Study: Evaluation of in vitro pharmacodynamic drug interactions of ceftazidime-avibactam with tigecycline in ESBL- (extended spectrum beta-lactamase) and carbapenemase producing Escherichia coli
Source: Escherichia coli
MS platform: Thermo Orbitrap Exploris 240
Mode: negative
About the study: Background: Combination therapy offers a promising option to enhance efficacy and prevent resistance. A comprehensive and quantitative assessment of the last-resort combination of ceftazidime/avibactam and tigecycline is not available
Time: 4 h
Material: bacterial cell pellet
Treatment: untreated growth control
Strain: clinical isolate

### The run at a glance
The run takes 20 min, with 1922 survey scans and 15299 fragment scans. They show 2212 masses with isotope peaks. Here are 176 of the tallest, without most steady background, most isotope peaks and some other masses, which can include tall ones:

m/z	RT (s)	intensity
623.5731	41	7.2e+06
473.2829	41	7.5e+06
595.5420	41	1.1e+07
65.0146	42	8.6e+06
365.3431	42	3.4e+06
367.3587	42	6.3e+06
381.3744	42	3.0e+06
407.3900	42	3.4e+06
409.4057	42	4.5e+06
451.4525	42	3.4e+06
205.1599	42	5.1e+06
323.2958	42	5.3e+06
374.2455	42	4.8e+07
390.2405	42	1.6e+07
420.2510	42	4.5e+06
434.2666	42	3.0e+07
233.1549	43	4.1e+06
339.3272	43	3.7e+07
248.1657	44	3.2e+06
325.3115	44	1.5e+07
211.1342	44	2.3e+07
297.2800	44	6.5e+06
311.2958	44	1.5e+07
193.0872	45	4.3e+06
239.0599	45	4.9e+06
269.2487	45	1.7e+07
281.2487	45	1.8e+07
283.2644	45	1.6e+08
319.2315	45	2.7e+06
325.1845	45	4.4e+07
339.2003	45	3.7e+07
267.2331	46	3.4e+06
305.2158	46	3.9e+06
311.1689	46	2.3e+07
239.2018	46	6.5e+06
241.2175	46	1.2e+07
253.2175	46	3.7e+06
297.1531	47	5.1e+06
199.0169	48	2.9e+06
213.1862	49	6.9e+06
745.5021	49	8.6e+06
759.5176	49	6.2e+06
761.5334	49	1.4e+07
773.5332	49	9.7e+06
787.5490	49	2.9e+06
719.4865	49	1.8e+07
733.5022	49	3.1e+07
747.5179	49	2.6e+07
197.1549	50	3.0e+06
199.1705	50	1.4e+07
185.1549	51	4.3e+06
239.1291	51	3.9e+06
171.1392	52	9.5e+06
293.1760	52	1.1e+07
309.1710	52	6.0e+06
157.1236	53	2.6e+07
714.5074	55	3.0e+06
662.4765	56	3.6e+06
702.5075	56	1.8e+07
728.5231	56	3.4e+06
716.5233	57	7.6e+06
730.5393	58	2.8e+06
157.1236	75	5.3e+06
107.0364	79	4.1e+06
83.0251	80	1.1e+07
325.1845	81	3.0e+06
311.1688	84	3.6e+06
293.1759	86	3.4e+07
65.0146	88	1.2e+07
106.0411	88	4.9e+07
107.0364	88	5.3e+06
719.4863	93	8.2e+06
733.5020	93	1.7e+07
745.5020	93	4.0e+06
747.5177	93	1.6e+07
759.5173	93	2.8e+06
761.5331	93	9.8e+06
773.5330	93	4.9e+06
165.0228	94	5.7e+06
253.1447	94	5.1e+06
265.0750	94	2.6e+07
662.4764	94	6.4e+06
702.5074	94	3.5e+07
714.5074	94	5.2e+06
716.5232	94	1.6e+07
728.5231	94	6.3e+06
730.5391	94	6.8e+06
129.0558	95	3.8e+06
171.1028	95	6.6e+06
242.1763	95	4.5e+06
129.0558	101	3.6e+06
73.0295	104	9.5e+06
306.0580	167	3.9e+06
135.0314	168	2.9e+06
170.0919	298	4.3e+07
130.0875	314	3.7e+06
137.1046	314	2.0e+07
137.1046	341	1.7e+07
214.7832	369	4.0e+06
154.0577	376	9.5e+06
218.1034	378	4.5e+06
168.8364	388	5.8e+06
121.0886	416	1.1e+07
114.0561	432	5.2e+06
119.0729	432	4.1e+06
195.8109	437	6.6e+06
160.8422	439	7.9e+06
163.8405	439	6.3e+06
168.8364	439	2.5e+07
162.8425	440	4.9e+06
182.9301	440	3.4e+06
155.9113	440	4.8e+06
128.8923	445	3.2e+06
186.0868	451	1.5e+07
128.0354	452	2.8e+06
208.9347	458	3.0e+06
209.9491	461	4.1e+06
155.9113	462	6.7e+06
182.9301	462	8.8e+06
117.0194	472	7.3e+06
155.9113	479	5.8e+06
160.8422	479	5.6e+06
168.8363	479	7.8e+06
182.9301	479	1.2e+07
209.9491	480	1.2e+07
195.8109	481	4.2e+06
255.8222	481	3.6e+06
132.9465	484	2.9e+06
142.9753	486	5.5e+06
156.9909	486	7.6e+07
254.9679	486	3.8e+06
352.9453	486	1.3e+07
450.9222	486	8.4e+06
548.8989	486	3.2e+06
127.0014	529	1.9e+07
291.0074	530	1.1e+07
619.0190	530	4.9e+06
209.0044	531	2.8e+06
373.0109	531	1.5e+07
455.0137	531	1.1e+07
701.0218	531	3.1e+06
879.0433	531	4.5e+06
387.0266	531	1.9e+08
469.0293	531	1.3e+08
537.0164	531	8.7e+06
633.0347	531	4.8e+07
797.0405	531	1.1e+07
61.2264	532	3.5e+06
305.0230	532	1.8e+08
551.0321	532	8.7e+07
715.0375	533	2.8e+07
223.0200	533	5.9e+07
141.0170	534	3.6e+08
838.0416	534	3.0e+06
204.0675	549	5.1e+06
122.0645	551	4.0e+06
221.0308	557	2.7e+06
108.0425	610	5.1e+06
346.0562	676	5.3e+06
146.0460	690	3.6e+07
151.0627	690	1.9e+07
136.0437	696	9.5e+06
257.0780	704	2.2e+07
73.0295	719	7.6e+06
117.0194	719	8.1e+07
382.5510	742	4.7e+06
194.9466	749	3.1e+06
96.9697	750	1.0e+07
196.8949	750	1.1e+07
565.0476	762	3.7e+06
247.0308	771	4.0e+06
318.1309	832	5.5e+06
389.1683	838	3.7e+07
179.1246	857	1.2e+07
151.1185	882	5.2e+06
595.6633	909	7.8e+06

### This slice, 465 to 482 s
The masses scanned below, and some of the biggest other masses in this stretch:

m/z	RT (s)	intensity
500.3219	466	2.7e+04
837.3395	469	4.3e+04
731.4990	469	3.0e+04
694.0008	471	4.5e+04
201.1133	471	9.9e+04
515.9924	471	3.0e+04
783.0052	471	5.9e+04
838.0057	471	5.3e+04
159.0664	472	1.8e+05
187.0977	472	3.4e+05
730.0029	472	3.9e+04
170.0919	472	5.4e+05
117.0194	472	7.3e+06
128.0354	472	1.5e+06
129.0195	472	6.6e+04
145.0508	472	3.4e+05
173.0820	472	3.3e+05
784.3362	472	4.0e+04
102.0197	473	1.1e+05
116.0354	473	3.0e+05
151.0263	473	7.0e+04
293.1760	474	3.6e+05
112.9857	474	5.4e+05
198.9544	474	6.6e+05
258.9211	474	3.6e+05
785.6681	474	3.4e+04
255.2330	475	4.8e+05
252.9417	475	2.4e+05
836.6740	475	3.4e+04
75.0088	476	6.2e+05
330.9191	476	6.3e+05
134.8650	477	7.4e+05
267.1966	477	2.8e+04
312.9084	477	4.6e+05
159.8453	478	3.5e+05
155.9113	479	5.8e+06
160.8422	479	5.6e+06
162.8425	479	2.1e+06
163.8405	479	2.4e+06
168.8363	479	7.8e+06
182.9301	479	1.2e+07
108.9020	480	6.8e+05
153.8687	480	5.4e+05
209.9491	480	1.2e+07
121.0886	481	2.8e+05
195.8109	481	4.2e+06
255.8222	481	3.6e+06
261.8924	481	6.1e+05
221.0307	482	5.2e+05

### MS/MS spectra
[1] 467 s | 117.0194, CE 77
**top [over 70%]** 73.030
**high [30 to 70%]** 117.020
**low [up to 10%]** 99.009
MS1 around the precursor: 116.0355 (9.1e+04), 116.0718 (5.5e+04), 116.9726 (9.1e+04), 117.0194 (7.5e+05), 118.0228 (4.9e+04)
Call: Neutral losses: CO2 to 73.030. Fragment formulas: 99.009 C4H3O3-, 73.030 C3H5O2-. Tentatively Succinic acid, O=C(O)CCC(=O)O or a related isomer (C4H6O4, [M-H]-). Confidence 0.62.
Structure candidates for C4H6O4 [M-H]-, most likely first:
Succinic acid, O=C(O)CCC(=O)O, p=0.47
not listed, p=0.53

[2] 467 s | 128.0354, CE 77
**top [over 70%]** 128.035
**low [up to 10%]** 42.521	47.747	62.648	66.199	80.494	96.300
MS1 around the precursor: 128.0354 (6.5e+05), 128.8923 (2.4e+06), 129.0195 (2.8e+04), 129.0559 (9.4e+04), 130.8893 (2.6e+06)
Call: Composition C5H6NO3-; not identified further. A better scan would help confirm this.

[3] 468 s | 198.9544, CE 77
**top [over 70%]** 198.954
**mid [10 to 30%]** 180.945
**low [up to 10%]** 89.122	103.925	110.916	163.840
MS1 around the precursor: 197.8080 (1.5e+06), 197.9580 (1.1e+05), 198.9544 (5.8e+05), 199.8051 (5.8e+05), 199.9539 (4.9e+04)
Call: Likely inorganic or metal-containing ion. Confidence 0.65.

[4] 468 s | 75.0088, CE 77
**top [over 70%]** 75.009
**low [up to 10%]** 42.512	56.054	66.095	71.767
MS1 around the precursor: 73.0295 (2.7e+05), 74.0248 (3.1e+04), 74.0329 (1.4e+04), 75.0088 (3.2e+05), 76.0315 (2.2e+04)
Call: Composition C2H3O3-; not identified further. A better scan would help confirm this.

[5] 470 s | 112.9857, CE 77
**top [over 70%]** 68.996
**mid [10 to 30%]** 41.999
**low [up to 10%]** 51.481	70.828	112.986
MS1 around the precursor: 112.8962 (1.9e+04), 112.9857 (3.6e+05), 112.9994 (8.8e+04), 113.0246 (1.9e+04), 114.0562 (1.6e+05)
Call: Neutral losses: CO2 to 68.996. [M-H]- of C2HF3O2; best candidate, uncertain: Trifluoroacetic acid, O=C(O)C(F)(F)F. Confidence 0.64. Class: Carboxylic acids and derivatives.
Structure candidates for C2HF3O2 [M-H]-, most likely first:
Trifluoroacetic acid, O=C(O)C(F)(F)F, p=0.64
not listed, p=0.36

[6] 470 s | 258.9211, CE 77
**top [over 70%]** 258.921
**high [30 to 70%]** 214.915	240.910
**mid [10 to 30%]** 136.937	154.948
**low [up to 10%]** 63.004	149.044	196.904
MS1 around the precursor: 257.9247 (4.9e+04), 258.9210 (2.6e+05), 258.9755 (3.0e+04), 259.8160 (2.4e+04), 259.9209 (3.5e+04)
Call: Likely inorganic or metal-containing ion. Confidence 0.80.

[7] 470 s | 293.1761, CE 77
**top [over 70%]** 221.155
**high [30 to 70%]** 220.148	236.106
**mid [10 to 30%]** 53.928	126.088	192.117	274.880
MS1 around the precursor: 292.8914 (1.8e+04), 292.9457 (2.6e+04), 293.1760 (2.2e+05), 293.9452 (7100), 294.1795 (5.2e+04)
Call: Tentative formulas, best first: C17H25O4-, score 0.78. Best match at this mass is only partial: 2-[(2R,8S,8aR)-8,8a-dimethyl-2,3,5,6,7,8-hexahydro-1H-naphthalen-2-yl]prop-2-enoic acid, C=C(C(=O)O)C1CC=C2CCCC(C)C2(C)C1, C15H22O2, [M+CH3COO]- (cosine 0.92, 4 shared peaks).

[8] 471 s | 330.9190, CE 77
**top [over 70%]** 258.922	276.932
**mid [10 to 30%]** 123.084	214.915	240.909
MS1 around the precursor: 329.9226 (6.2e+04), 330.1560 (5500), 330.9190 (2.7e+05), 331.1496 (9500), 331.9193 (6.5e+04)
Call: Likely inorganic or metal-containing ion. Confidence 0.80.

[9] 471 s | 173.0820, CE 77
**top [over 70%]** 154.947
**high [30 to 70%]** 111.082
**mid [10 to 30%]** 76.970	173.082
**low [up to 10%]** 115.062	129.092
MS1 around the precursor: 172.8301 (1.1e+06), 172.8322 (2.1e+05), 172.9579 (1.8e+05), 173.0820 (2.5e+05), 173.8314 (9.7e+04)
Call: Assigned product ions: 129.092 C7H13O2-, 111.082 C7H11O-. Ion C8H13O4-, likely [M-H]- of C8H14O4; structure open. The spectrum may be mixed.

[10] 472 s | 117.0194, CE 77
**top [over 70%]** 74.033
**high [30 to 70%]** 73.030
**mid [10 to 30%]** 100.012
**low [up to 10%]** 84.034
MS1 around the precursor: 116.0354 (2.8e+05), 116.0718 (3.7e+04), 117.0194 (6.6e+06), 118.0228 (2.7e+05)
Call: Neutral losses: CO2 to 73.030. Ion C4H5O4-, likely [M-H]- of C4H6O4; structure open. Much of the strong signal is not assigned to this ion.

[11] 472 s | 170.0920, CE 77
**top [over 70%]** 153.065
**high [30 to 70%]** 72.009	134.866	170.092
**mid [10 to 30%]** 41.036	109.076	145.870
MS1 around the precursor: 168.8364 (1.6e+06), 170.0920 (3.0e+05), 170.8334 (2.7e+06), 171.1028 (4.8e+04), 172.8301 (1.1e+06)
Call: Neutral losses: NH3 to 153.065. No formula scored well. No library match.

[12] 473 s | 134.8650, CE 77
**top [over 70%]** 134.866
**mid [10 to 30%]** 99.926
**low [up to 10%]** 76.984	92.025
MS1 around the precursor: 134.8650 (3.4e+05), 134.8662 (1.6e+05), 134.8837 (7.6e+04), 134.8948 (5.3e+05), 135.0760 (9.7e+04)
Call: Likely inorganic or metal-containing ion. A better scan would help confirm this. Confidence 0.78. The spectrum may be mixed.

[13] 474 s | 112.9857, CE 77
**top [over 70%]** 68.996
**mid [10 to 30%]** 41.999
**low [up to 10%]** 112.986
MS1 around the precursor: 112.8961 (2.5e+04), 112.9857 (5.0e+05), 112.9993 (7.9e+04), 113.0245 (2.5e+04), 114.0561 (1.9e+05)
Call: Neutral losses: CO2 to 68.996. [M-H]- of C2HF3O2; best candidate, uncertain: Trifluoroacetic acid, O=C(O)C(F)(F)F. Confidence 0.64. Class: Carboxylic acids and derivatives.
Structure candidates for C2HF3O2 [M-H]-, most likely first:
Trifluoroacetic acid, O=C(O)C(F)(F)F, p=0.64
not listed, p=0.36

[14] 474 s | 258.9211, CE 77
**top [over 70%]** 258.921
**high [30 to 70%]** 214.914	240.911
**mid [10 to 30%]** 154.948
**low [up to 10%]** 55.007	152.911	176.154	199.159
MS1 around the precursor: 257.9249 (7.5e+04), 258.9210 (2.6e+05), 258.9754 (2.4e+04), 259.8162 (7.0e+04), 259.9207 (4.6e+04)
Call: Likely inorganic or metal-containing ion. Confidence 0.80.

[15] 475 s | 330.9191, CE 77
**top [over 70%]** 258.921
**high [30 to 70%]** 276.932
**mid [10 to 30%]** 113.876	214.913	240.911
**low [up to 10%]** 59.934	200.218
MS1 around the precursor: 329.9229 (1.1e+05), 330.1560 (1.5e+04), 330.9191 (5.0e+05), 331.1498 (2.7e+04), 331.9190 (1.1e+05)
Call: Likely inorganic or metal-containing ion. Confidence 0.80.

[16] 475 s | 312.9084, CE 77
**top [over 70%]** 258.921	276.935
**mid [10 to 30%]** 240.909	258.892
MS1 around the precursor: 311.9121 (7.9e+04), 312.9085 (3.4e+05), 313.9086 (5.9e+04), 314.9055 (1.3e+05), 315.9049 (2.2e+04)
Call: Likely silver adduct ion: AgC8H4N3O2S-. Confidence 0.55.

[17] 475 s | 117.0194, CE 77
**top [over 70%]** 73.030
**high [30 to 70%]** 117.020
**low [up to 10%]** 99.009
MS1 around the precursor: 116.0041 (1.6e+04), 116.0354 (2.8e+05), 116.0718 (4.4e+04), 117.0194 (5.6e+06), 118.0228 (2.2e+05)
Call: Neutral losses: CO2 to 73.030. Assigned product ions: 99.009 C4H3O3-, 73.030 C3H5O2-. [M-H]- of C4H6O4; best candidate, uncertain: Succinic acid, O=C(O)CCC(=O)O. Confidence 0.50.
Structure candidates for C4H6O4 [M-H]-, most likely first:
Succinic acid, O=C(O)CCC(=O)O, p=0.50
not listed, p=0.50

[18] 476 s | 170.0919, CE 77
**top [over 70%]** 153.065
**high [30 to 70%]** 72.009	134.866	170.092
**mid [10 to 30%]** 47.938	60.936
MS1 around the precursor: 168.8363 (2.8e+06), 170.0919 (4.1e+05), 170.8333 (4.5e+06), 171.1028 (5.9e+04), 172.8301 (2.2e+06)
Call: Neutral losses: NH3 to 153.065. No formula scored well. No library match.

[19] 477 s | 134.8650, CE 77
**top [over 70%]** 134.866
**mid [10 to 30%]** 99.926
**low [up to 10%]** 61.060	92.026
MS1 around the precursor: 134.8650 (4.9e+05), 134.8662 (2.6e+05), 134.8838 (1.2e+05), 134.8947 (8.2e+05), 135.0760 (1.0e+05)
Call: Likely inorganic or metal-containing ion. A better scan would help confirm this. Confidence 0.78. The spectrum may be mixed.

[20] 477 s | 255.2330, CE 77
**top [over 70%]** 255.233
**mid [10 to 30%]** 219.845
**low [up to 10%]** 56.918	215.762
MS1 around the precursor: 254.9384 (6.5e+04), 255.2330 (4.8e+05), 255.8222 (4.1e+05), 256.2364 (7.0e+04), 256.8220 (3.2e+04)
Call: Composition C16H31O2-; not identified further.

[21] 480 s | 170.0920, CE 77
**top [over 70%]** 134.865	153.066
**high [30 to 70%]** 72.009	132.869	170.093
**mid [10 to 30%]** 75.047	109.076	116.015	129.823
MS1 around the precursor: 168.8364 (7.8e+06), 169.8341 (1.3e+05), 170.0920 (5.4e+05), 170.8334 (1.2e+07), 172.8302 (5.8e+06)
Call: Neutral losses: NH3 to 153.066. No formula scored well. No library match.

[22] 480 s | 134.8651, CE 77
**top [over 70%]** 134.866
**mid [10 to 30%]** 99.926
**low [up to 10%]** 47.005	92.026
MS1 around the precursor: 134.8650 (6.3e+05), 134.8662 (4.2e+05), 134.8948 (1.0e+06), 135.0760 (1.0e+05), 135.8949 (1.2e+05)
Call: Likely inorganic or metal-containing ion. A better scan would help confirm this. Confidence 0.78. The spectrum may be mixed.

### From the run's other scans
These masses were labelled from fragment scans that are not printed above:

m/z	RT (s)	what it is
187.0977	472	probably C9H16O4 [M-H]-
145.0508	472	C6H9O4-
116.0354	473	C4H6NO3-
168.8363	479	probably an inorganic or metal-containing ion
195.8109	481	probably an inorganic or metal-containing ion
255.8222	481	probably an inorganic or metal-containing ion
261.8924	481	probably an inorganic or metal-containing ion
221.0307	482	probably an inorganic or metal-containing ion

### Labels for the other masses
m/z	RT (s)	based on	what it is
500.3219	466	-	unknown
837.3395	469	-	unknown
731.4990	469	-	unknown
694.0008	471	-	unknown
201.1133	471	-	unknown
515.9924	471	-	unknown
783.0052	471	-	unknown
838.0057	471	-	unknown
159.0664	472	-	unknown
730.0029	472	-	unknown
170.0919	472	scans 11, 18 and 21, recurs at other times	unknown (perhaps background, or a peak's tail)
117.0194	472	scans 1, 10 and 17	tentatively Succinic acid or an isomer, C4H6O4 [M-H]-
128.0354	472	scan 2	probably C5H6NO3-
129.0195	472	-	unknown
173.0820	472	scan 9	probably C8H14O4 [M-H]- (the spectrum may be mixed)
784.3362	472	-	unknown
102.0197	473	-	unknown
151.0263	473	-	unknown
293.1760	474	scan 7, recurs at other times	unknown (perhaps background, or a peak's tail)
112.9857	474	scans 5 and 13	tentatively Trifluoroacetic acid, C2HF3O2 [M-H]-, usually a lab contaminant
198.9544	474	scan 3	probably an inorganic or metal-containing ion
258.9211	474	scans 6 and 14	probably an inorganic or metal-containing ion
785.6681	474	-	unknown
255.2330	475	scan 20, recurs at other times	probably C16H31O2- (perhaps background, or a peak's tail)
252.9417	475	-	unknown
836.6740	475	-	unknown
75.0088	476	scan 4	probably C2H3O3-
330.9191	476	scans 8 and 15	probably an inorganic or metal-containing ion
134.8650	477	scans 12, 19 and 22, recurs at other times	probably an inorganic or metal-containing ion (perhaps background, or a peak's tail)
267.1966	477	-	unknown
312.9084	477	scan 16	probably a silver adduct ion
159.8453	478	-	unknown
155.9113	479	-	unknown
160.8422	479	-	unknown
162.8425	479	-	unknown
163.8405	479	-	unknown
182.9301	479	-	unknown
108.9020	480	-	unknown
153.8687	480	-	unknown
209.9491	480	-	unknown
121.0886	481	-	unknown